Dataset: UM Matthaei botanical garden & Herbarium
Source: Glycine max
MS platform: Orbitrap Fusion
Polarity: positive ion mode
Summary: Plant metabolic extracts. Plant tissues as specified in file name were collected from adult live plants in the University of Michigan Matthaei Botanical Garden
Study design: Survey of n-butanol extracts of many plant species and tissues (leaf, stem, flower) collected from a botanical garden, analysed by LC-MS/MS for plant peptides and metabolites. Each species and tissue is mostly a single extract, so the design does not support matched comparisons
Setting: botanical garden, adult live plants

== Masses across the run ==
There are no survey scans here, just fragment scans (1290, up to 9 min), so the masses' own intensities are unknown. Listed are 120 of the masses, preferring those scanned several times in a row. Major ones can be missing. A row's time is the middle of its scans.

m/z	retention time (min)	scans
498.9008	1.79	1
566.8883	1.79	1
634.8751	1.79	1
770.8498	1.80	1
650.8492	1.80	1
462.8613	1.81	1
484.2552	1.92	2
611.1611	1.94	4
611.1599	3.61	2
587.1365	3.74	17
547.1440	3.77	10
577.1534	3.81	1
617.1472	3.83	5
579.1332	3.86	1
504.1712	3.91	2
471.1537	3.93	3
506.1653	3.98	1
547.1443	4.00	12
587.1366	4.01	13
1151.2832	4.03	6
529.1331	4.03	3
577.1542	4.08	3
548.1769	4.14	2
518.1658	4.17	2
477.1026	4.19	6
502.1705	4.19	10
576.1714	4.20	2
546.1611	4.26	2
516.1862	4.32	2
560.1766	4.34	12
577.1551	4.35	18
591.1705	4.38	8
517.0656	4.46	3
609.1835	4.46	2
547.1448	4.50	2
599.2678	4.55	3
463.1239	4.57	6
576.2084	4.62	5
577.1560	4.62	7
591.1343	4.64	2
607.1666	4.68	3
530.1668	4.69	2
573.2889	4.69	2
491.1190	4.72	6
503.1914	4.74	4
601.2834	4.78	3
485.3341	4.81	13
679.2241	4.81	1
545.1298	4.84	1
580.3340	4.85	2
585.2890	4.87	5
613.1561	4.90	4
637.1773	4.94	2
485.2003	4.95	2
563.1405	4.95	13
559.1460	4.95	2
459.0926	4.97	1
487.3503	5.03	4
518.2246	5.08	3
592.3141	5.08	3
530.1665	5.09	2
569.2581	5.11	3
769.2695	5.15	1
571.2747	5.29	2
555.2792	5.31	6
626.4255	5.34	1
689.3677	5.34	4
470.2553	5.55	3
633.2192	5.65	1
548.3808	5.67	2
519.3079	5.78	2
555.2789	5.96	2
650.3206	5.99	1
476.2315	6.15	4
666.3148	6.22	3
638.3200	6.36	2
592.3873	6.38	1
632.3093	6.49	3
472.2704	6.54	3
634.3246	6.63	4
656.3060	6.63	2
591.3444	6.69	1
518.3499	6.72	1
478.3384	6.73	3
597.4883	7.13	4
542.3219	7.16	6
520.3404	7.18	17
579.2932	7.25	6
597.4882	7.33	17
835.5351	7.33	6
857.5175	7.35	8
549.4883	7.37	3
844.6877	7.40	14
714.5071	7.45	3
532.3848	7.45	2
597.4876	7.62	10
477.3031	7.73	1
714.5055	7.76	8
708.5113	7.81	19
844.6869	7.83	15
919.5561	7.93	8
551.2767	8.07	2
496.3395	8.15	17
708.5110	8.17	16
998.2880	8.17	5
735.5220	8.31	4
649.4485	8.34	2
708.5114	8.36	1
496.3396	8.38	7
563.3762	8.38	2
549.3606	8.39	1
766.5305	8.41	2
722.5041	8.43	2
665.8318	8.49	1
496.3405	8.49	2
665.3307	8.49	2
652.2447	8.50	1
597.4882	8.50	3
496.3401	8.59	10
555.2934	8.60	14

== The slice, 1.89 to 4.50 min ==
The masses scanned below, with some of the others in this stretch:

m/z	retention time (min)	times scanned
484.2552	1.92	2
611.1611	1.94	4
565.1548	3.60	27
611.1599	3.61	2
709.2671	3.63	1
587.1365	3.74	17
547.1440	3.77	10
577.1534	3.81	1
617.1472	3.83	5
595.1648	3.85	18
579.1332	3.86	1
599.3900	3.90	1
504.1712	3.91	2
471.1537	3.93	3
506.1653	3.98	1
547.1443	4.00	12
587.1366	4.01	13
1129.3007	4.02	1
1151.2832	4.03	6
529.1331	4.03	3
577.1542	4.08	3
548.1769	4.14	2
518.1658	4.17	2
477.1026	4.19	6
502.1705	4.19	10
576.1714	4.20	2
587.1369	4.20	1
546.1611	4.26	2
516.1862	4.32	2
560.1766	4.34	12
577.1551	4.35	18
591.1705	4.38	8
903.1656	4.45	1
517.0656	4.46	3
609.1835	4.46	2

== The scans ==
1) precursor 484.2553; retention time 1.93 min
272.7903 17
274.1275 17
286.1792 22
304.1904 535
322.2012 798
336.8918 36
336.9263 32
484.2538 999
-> C24H38NO9+; most likely C24H37NO9 as [M+H]+. No structure assigned. Confidence 0.81.
Fragment ions: 484.2538 C24H38NO9+ precursor; 322.2012 C18H28NO4+; 304.1904 C18H26NO3+

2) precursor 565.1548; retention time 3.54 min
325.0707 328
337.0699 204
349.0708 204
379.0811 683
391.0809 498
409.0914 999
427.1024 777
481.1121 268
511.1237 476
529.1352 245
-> Ion formula C26H29O14+; adduct and structure open. Confidence 1.00. Class: Flavonoids.
Fragment ions: 529.1352 C26H25O12+; 511.1237 C26H23O11+; 481.1121 C25H21O10+; 427.1024 C22H19O9+; 337.0699 C19H13O6+; 325.0707 C18H13O6+

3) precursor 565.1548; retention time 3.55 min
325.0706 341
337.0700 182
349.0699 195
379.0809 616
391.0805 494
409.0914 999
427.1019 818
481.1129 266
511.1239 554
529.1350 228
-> Ion formula C26H29O14+; adduct and structure open. Confidence 1.00. Class: Flavonoids.
Fragment ions: 529.1350 C26H25O12+; 511.1239 C26H23O11+; 481.1129 C25H21O10+; 427.1019 C22H19O9+; 337.0700 C19H13O6+; 325.0706 C18H13O6+

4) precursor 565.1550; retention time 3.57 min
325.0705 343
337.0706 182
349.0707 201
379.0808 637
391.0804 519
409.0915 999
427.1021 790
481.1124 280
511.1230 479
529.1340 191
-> Ion formula C26H29O14+; adduct and structure open. Confidence 1.00. Class: Flavonoids.
Fragment ions: 529.1340 C26H25O12+; 511.1230 C26H23O11+; 481.1124 C25H21O10+; 427.1021 C22H19O9+; 337.0706 C19H13O6+; 325.0705 C18H13O6+

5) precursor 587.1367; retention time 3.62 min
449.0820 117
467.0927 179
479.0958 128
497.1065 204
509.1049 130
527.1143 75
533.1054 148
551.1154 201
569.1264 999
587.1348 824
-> [M+Na]+ of C26H28O14; best candidate, uncertain: Schaftoside, O=c1cc(-c2ccc(O)cc2)oc2c(C3OCC(O)C(O)C3O)c(O)c(C3OC(CO)C(O)C(O)C3O)c(O)c12. Confidence 0.62.
Fragment ions: 587.1348 C26H28NaO14+ precursor; 569.1264 C26H26NaO13+; 527.1143 C24H24NaO12+; 509.1049 C24H22NaO11+
Ranked candidates for C26H28O14 [M+Na]+: Schaftoside, O=c1cc(-c2ccc(O)cc2)oc2c(C3OCC(O)C(O)C3O)c(O)c(C3OC(CO)C(O)C(O)C3O)c(O)c12 (62%); Isoschaftoside, O=c1cc(-c2ccc(O)cc2)oc2c(C3OC(CO)C(O)C(O)C3O)c(O)c(C3OCC(O)C(O)C3O)c(O)c12 (11%); COc1ccc(-c2cc(=O)c3c(O)c(C4OCC(O)C(O)C4O)c(O)c(C4OCC(O)C(O)C4O)c3o2)cc1O (3%); other (24%)

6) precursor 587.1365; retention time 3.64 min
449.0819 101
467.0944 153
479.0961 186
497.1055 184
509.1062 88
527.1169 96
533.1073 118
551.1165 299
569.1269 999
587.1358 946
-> [M+Na]+ of C26H28O14; best candidate, uncertain: Schaftoside, O=c1cc(-c2ccc(O)cc2)oc2c(C3OCC(O)C(O)C3O)c(O)c(C3OC(CO)C(O)C(O)C3O)c(O)c12. Confidence 0.62. Class: Flavonoids.
Fragment ions: 587.1358 C26H28NaO14+ precursor; 569.1269 C26H26NaO13+; 527.1169 C24H24NaO12+; 497.1055 C23H22NaO11+; 467.0944 C22H20NaO10+
Ranked candidates for C26H28O14 [M+Na]+: Schaftoside, O=c1cc(-c2ccc(O)cc2)oc2c(C3OCC(O)C(O)C3O)c(O)c(C3OC(CO)C(O)C(O)C3O)c(O)c12 (62%); Isoschaftoside, O=c1cc(-c2ccc(O)cc2)oc2c(C3OC(CO)C(O)C(O)C3O)c(O)c(C3OCC(O)C(O)C3O)c(O)c12 (11%); COc1ccc(-c2cc(=O)c3c(O)c(C4OCC(O)C(O)C4O)c(O)c(C4OCC(O)C(O)C4O)c3o2)cc1O (3%); other (24%)

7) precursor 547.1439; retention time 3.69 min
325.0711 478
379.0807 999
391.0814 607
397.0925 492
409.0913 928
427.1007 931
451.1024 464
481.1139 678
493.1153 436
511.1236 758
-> Likely Isoschaftoside, O=c1cc(-c2ccc(O)cc2)oc2c(C3OC(CO)C(O)C(O)C3O)c(O)c(C3OCC(O)C(O)C3O)c(O)c12 or a close isomer (C26H28O14, [M+H-H2O]+). Confidence 0.85.
Fragment ions: 511.1236 C26H23O11+; 493.1153 C26H21O10+; 481.1139 C25H21O10+; 451.1024 C24H19O9+; 427.1007 C22H19O9+; 409.0913 C22H17O8+; 397.0925 C21H17O8+; 379.0807 C21H15O7+; 325.0711 C18H13O6+

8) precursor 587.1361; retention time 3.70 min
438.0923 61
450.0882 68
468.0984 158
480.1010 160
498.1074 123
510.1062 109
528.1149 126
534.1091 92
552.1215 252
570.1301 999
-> Ion formula C26H28NaO14+; adduct and structure open. A better scan would help confirm this.

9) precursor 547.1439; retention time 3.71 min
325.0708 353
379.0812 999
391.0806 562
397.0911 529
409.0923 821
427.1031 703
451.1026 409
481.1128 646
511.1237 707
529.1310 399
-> Likely Isoschaftoside, O=c1cc(-c2ccc(O)cc2)oc2c(C3OC(CO)C(O)C(O)C3O)c(O)c(C3OCC(O)C(O)C3O)c(O)c12 or a close isomer (C26H28O14, [M+H-H2O]+). Confidence 0.85. Class: Flavonoids.
Fragment ions: 511.1237 C26H23O11+; 481.1128 C25H21O10+; 451.1026 C24H19O9+; 427.1031 C22H19O9+; 409.0923 C22H17O8+; 397.0911 C21H17O8+; 379.0812 C21H15O7+; 325.0708 C18H13O6+

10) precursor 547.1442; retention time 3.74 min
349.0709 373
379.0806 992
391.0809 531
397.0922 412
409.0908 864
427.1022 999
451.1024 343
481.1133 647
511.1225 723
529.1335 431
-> Likely Isoschaftoside, O=c1cc(-c2ccc(O)cc2)oc2c(C3OC(CO)C(O)C(O)C3O)c(O)c(C3OCC(O)C(O)C3O)c(O)c12 or a close isomer (C26H28O14, [M+H-H2O]+). Confidence 0.85. Class: Flavonoids.
Fragment ions: 529.1335 C26H25O12+; 511.1225 C26H23O11+; 481.1133 C25H21O10+; 451.1024 C24H19O9+; 427.1022 C22H19O9+; 409.0908 C22H17O8+; 397.0922 C21H17O8+; 379.0806 C21H15O7+; 349.0709 C20H13O6+

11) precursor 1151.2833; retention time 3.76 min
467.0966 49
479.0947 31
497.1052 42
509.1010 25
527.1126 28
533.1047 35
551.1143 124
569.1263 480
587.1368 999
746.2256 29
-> Ion formula C52H56NaO28+; adduct and structure open. Much of the strong signal is not assigned to this ion.

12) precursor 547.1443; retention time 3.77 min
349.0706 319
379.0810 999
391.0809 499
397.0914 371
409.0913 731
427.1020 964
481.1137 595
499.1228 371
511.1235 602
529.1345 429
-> Likely Isoschaftoside, O=c1cc(-c2ccc(O)cc2)oc2c(C3OC(CO)C(O)C(O)C3O)c(O)c(C3OCC(O)C(O)C3O)c(O)c12 or a close isomer (C26H28O14, [M+H-H2O]+). Confidence 0.85.
Fragment ions: 529.1345 C26H25O12+; 511.1235 C26H23O11+; 499.1228 C25H23O11+; 481.1137 C25H21O10+; 427.1020 C22H19O9+; 409.0913 C22H17O8+; 397.0914 C21H17O8+; 379.0810 C21H15O7+; 349.0706 C20H13O6+

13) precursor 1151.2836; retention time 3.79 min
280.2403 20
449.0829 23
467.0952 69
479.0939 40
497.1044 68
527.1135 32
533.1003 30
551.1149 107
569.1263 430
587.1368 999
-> Ion formula C52H56NaO28+; adduct and structure open. Much of the strong signal is not assigned to this ion.

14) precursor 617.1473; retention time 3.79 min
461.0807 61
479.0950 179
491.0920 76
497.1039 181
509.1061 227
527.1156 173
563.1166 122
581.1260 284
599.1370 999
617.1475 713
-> [M+Na]+ of C27H30O15, probably Vicenin 2, O=c1cc(-c2ccc(O)cc2)oc2c(C3OC(CO)C(O)C(O)C3O)c(O)c(C3OC(CO)C(O)C(O)C3O)c(O)c12. Confidence 0.83. Class: Flavonoids.
Fragment ions: 617.1475 C27H30NaO15+ precursor; 599.1370 C27H28NaO14+; 527.1156 C24H24NaO12+; 497.1039 C23H22NaO11+; 479.0950 C23H20NaO10+
Ranked candidates for C27H30O15 [M+Na]+: Vicenin 2, O=c1cc(-c2ccc(O)cc2)oc2c(C3OC(CO)C(O)C(O)C3O)c(O)c(C3OC(CO)C(O)C(O)C3O)c(O)c12 (83%); O=c1c(-c2ccc(O)cc2)coc2c(C3OC(CO)C(O)C(O)C3O)c(O)c(C3OC(CO)C(O)C(O)C3O)c(O)c12 (4%); other (13%)

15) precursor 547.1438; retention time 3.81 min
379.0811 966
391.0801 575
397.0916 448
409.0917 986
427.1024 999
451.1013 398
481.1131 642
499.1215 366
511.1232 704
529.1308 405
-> Likely Isoschaftoside, O=c1cc(-c2ccc(O)cc2)oc2c(C3OC(CO)C(O)C(O)C3O)c(O)c(C3OCC(O)C(O)C3O)c(O)c12 or a close isomer (C26H28O14, [M+H-H2O]+). Confidence 0.85. Class: Flavonoids.
Fragment ions: 511.1232 C26H23O11+; 499.1215 C25H23O11+; 481.1131 C25H21O10+; 451.1013 C24H19O9+; 427.1024 C22H19O9+; 409.0917 C22H17O8+; 397.0916 C21H17O8+; 379.0811 C21H15O7+

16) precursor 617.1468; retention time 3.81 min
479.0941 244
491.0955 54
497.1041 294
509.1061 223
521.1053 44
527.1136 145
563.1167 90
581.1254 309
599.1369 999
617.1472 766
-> Ion formula C27H30NaO15+; adduct and structure open. Confidence 1.00. Class: Flavonoids.
Fragment ions: 617.1472 C27H30NaO15+ precursor; 599.1369 C27H28NaO14+; 497.1041 C23H22NaO11+; 479.0941 C23H20NaO10+

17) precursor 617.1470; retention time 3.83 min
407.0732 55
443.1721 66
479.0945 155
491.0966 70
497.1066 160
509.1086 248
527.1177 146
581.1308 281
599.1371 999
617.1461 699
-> [M+Na]+ of C27H30O15, probably Vicenin 2, O=c1cc(-c2ccc(O)cc2)oc2c(C3OC(CO)C(O)C(O)C3O)c(O)c(C3OC(CO)C(O)C(O)C3O)c(O)c12. Confidence 0.82. Class: Flavonoids.
Fragment ions: 617.1461 C27H30NaO15+ precursor; 599.1371 C27H28NaO14+; 479.0945 C23H20NaO10+; 443.1721 C24H27O8+; 407.0732 C20H16NaO8+
Ranked candidates for C27H30O15 [M+Na]+: Vicenin 2, O=c1cc(-c2ccc(O)cc2)oc2c(C3OC(CO)C(O)C(O)C3O)c(O)c(C3OC(CO)C(O)C(O)C3O)c(O)c12 (82%); O=c1c(-c2ccc(O)cc2)coc2c(C3OC(CO)C(O)C(O)C3O)c(O)c(C3OC(CO)C(O)C(O)C3O)c(O)c12 (4%); other (14%)

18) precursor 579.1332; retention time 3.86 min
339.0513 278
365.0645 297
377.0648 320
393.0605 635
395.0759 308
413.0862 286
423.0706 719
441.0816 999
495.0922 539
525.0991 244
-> C26H27O15+; most likely C26H26O15 as [M+H]+. No structure assigned. Confidence 0.99. Class: Flavonoids.
Fragment ions: 495.0922 C25H19O11+; 441.0816 C22H17O10+; 413.0862 C21H17O9+; 395.0759 C21H15O8+; 365.0645 C20H13O7+; 339.0513 C18H11O7+

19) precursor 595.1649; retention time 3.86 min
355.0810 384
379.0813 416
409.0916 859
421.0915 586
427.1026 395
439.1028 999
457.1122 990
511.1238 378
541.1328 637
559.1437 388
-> Ion formula C27H31O15+; adduct and structure open. Confidence 1.00.
Fragment ions: 559.1437 C27H27O13+; 541.1328 C27H25O12+; 511.1238 C26H23O11+; 457.1122 C23H21O10+; 427.1026 C22H19O9+; 355.0810 C19H15O7+

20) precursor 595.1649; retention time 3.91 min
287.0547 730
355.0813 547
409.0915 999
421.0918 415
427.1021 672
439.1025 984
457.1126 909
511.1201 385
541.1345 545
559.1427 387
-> Ion formula C27H31O15+; adduct and structure open. Confidence 1.00.
Fragment ions: 559.1427 C27H27O13+; 541.1345 C27H25O12+; 457.1126 C23H21O10+; 427.1021 C22H19O9+; 355.0813 C19H15O7+; 287.0547 C15H11O6+

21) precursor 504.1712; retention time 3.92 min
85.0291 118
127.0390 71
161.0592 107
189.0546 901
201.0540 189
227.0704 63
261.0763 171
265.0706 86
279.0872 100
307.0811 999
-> C21H30NO13+; most likely C21H26O13 as [M+NH4]+. No structure assigned. Confidence 0.99.
Fragment ions: 307.0811 C15H15O7+; 279.0872 C14H15O6+; 265.0706 C13H13O6+; 261.0763 C14H13O5+; 227.0704 C14H11O3+; 201.0540 C12H9O3+; 189.0546 C11H9O3+; 161.0592 C10H9O2+; 127.0390 C6H7O3+; 85.0291 C4H5O2+

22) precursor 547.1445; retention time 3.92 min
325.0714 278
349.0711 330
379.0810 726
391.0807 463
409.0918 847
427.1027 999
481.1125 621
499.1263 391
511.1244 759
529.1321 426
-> Likely Isoschaftoside, O=c1cc(-c2ccc(O)cc2)oc2c(C3OC(CO)C(O)C(O)C3O)c(O)c(C3OCC(O)C(O)C3O)c(O)c12 or a close isomer (C26H28O14, [M+H-H2O]+). Confidence 0.83. Class: Flavonoids.
Fragment ions: 529.1321 C26H25O12+; 511.1244 C26H23O11+; 499.1263 C25H23O11+; 481.1125 C25H21O10+; 427.1027 C22H19O9+; 409.0918 C22H17O8+; 379.0810 C21H15O7+; 349.0711 C20H13O6+; 325.0714 C18H13O6+

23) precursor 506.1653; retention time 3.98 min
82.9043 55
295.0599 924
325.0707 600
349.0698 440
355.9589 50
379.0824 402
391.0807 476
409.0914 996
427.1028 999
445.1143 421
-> Ion formula probably C24H28NO11+. Confidence 0.66.
Fragment ions: 445.1143 C22H21O10+; 427.1028 C22H19O9+; 409.0914 C22H17O8+; 391.0807 C22H15O7+; 379.0824 C21H15O7+; 325.0707 C18H13O6+; 295.0599 C17H11O5+

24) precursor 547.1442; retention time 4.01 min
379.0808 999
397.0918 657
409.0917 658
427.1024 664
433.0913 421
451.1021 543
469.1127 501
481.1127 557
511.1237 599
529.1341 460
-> Ion formula C26H27O13+; adduct and structure open. Confidence 1.00. Class: Flavonoids.
Fragment ions: 529.1341 C26H25O12+; 511.1237 C26H23O11+; 481.1127 C25H21O10+; 469.1127 C24H21O10+; 451.1021 C24H19O9+; 433.0913 C24H17O8+; 427.1024 C22H19O9+; 409.0917 C22H17O8+; 397.0918 C21H17O8+; 379.0808 C21H15O7+

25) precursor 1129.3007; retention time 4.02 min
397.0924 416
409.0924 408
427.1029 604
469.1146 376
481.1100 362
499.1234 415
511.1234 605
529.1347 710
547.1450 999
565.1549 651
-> Appears at about the same time as scan 22, and the two masses fit one molecule, C26H28O14, as [M+H-H2O]+ there and [2M+H]+ here. That would make the ion C52H57O28+.
Fragment ions: 511.1234 C26H23O11+; 499.1234 C25H23O11+; 481.1100 C32H17O5+; 469.1146 C24H21O10+; 427.1029 C22H19O9+; 409.0924 C22H17O8+; 397.0924 C21H17O8+

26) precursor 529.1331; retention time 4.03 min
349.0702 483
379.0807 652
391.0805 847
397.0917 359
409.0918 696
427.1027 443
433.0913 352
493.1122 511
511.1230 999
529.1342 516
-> Elutes with scan 22, and together they fit one molecule, C26H28O14, as [M+H-H2O]+ there and [M+H-2H2O]+ here. The ion is then C26H25O12+.
Fragment ions: 529.1342 C26H25O12+ precursor; 511.1230 C26H23O11+; 493.1122 C26H21O10+; 433.0913 C24H17O8+; 427.1027 C22H19O9+; 409.0918 C22H17O8+; 397.0917 C21H17O8+; 391.0805 C22H15O7+; 379.0807 C21H15O7+; 349.0702 C20H13O6+

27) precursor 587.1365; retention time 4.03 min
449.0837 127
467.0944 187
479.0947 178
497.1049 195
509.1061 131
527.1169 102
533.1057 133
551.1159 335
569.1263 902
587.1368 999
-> C26H28O14, [M+Na]+: Schaftoside or an isomer (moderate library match). O=c1cc(-c2ccc(O)cc2)oc2c(C3OCC(O)C(O)C3O)c(O)c(C3OC(CO)C(O)C(O)C3O)c(O)c12 The spectrum does not separate it from Isoschaftoside (O=c1cc(-c2ccc(O)cc2)oc2c(C3OC(CO)C(O)C(O)C3O)c(O)c(C3OCC(O)C(O)C3O)c(O)c12). Compound class: Phenylpropanoids and polyketides / Flavonoids.
Fragment ions: 587.1368 C26H28NaO14+ precursor; 569.1263 C26H26NaO13+; 527.1169 C24H24NaO12+; 497.1049 C23H22NaO11+; 479.0947 C23H20NaO10+; 467.0944 C22H20NaO10+; 449.0837 C22H18NaO9+

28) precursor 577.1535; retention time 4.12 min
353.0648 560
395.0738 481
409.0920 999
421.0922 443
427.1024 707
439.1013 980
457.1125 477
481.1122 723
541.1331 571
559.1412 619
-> Ion formula C27H29O14+; adduct and structure open. Confidence 1.00.
Fragment ions: 541.1331 C27H25O12+; 481.1122 C25H21O10+; 457.1125 C23H21O10+; 439.1013 C23H19O9+; 427.1024 C22H19O9+; 409.0920 C22H17O8+; 353.0648 C19H13O7+
Ranked candidates for C27H30O15 [M+H-H2O]+: Vicenin 2, O=c1cc(-c2ccc(O)cc2)oc2c(C3OC(CO)C(O)C(O)C3O)c(O)c(C3OC(CO)C(O)C(O)C3O)c(O)c12 (20%); O=c1c(-c2ccc(O)cc2)coc2c(C3OC(CO)C(O)C(O)C3O)c(O)c(C3OC(CO)C(O)C(O)C3O)c(O)c12 (6%); other (74%)

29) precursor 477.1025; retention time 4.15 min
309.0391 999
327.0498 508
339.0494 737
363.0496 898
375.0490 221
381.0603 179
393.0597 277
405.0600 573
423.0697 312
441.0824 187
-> C22H21O12+; most likely C22H20O12 as [M+H]+. No structure assigned. Confidence 0.97. Class: Anthracenes.
Fragment ions: 441.0824 C22H17O10+; 423.0697 C22H15O9+; 405.0600 C22H13O8+; 393.0597 C21H13O8+; 381.0603 C20H13O8+; 375.0490 C21H11O7+; 363.0496 C20H11O7+; 339.0494 C18H11O7+; 327.0498 C17H11O7+; 309.0391 C17H9O6+

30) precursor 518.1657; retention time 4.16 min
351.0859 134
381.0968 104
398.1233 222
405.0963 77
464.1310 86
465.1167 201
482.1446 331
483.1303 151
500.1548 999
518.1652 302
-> Ion formula probably C25H28NO11+. Confidence 0.67.
Fragment ions: 518.1652 C25H28NO11+ precursor; 500.1548 C25H26NO10+; 483.1303 C25H23O10+; 482.1446 C25H24NO9+; 465.1167 C25H21O9+; 405.0963 C23H17O7+; 398.1233 C21H20NO7+; 381.0968 C21H17O7+; 351.0859 C20H15O6+

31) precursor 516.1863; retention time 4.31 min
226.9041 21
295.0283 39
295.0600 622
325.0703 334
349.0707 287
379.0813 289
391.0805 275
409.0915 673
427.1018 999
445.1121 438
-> Ion formula probably C24H31NNaO10+. Another ion of the same compound would help confirm this. Confidence 0.71.
Fragment ions: 445.1121 C20H22NaO10+; 427.1018 C20H20NaO9+; 379.0813 C21H15O7+; 325.0703 C16H14NaO6+

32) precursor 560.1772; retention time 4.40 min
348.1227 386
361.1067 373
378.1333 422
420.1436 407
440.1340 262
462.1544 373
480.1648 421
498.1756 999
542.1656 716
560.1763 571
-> C27H30NO12+; most likely C27H29NO12 as [M+H]+. No structure assigned. Confidence 0.71.
Fragment ions: 560.1763 C27H30NO12+ precursor; 542.1656 C27H28NO11+; 498.1756 C26H28NO9+; 480.1648 C26H26NO8+; 462.1544 C26H24NO7+; 440.1340 C23H22NO8+; 420.1436 C24H22NO6+; 378.1333 C22H20NO5+; 361.1067 C22H17O5+; 348.1227 C21H18NO4+

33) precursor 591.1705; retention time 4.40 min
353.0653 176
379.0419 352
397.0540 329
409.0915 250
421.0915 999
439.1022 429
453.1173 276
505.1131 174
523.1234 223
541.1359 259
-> C28H31O14+; most likely C28H30O14 as [M+H]+. No structure assigned. Confidence 0.93.
Fragment ions: 541.1359 C27H25O12+; 523.1234 C27H23O11+; 505.1131 C27H21O10+; 453.1173 C24H21O9+; 439.1022 C23H19O9+; 409.0915 C22H17O8+; 397.0540 C20H13O9+; 353.0653 C19H13O7+

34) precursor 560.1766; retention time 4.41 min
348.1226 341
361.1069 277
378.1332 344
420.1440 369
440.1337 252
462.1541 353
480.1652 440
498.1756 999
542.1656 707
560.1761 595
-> Ion formula probably C27H30NO12+. Confidence 0.82.
Fragment ions: 560.1761 C27H30NO12+ precursor; 542.1656 C27H28NO11+; 498.1756 C26H28NO9+; 480.1652 C26H26NO8+; 462.1541 C26H24NO7+; 440.1337 C23H22NO8+; 420.1440 C24H22NO6+; 378.1332 C22H20NO5+; 361.1069 C22H17O5+; 348.1226 C21H18NO4+

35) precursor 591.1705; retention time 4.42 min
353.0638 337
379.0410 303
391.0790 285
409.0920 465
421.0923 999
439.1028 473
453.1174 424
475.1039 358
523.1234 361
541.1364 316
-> C28H31O14+; most likely C28H30O14 as [M+H]+. No structure assigned. Confidence 0.93.
Fragment ions: 541.1364 C27H25O12+; 523.1234 C27H23O11+; 475.1039 C26H19O9+; 453.1174 C24H21O9+; 439.1028 C23H19O9+; 409.0920 C22H17O8+

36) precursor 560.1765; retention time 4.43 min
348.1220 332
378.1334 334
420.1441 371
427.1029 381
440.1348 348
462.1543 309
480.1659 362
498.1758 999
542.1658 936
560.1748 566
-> C27H30NO12+; most likely C27H29NO12 as [M+H]+. No structure assigned. Confidence 0.70.
Fragment ions: 560.1748 C27H30NO12+ precursor; 542.1658 C27H28NO11+; 498.1758 C26H28NO9+; 480.1659 C26H26NO8+; 462.1543 C26H24NO7+; 440.1348 C23H22NO8+; 427.1029 C22H19O9+; 420.1441 C24H22NO6+; 378.1334 C22H20NO5+; 348.1220 C21H18NO4+

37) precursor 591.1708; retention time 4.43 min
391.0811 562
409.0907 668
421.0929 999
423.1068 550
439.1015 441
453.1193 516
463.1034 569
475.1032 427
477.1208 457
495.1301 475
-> Ion formula probably C28H31O14+. Another ion of the same compound would help confirm this. Confidence 0.75.
Fragment ions: 495.1301 C26H23O10+; 477.1208 C26H21O9+; 475.1032 C26H19O9+; 463.1034 C25H19O9+; 453.1193 C24H21O9+; 439.1015 C23H19O9+; 423.1068 C23H19O8+; 409.0907 C22H17O8+

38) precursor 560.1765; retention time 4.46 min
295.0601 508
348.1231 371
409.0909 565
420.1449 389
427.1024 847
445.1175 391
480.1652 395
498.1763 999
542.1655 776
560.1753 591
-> Ion formula probably C27H30NO12+. Confidence 0.82.
Fragment ions: 560.1753 C27H30NO12+ precursor; 542.1655 C27H28NO11+; 498.1763 C26H28NO9+; 480.1652 C26H26NO8+; 445.1175 C25H19NO7+•; 427.1024 C22H19O9+; 420.1449 C24H22NO6+; 409.0909 C22H17O8+; 348.1231 C21H18NO4+; 295.0601 C17H11O5+

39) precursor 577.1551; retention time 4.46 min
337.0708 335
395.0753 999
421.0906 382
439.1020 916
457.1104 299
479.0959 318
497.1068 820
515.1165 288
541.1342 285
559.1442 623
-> Ion formula C27H29O14+; adduct and structure open. Confidence 1.00.
Fragment ions: 559.1442 C27H27O13+; 541.1342 C27H25O12+; 515.1165 C25H23O12+; 497.1068 C25H21O11+; 479.0959 C25H19O10+; 439.1020 C23H19O9+; 395.0753 C21H15O8+; 337.0708 C19H13O6+
Ranked candidates for C27H30O15 [M+H-H2O]+: Vicenin 2, O=c1cc(-c2ccc(O)cc2)oc2c(C3OC(CO)C(O)C(O)C3O)c(O)c(C3OC(CO)C(O)C(O)C3O)c(O)c12 (20%); O=c1c(-c2ccc(O)cc2)coc2c(C3OC(CO)C(O)C(O)C3O)c(O)c(C3OC(CO)C(O)C(O)C3O)c(O)c12 (6%); other (74%)

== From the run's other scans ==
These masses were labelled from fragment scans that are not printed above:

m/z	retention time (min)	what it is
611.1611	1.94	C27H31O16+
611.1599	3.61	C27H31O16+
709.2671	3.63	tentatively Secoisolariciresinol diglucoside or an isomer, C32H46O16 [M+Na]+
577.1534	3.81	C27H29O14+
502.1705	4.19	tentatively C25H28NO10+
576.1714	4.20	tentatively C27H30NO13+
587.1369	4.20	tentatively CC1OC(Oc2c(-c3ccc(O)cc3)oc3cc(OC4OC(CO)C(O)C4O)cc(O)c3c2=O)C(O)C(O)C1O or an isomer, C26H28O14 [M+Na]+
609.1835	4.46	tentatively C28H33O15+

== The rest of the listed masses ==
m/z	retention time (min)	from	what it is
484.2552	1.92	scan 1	probably C24H37NO9 [M+H]+
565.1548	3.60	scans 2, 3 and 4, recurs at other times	C26H29O14+ (perhaps background, or a peak's tail)
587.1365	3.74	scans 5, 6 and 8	tentatively Schaftoside, C26H28O14 [M+Na]+
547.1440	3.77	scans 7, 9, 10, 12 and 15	likely Isoschaftoside or an isomer, C26H28O14 [M+H-H2O]+
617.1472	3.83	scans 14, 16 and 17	likely Vicenin 2, C27H30O15 [M+Na]+
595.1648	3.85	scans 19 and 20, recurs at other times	C27H31O15+ (perhaps background, or a peak's tail)
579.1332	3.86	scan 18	probably C26H26O15 [M+H]+
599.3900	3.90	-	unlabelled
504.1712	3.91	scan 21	probably C21H26O13 [M+NH4]+
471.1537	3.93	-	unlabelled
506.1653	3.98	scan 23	tentatively C24H28NO11+
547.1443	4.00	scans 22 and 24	likely Isoschaftoside or an isomer, C26H28O14 [M+H-H2O]+
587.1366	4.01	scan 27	tentatively Schaftoside or an isomer, C26H28O14 [M+Na]+
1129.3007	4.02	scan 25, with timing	probably [2M+H]+ of the molecule that gives 547.1443 (likely Isoschaftoside or an isomer)
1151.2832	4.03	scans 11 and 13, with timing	probably [2M+Na]+ of the molecule that gives 547.1443 (likely Isoschaftoside or an isomer)
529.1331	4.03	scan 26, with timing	probably [M+H-2H2O]+ of the molecule that gives 547.1443 (likely Isoschaftoside or an isomer)
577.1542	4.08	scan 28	C27H29O14+
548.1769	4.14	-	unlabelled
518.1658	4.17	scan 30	tentatively C25H28NO11+
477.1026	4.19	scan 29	probably C22H20O12 [M+H]+
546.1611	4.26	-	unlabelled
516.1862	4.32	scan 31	tentatively C24H31NNaO10+
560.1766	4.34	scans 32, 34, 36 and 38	probably C27H29NO12 [M+H]+
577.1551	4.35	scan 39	C27H29O14+
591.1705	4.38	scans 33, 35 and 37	probably C28H30O14 [M+H]+
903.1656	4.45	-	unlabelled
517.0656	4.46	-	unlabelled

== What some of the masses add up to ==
- At 4.00 min, 4 masses probably come from one molecule, likely Isoschaftoside or an isomer (C26H28O14): 547.1443 [M+H-H2O]+, 529.1331 [M+H-2H2O]+, 1129.3007 [2M+H]+ and 1151.2832 [2M+Na]+.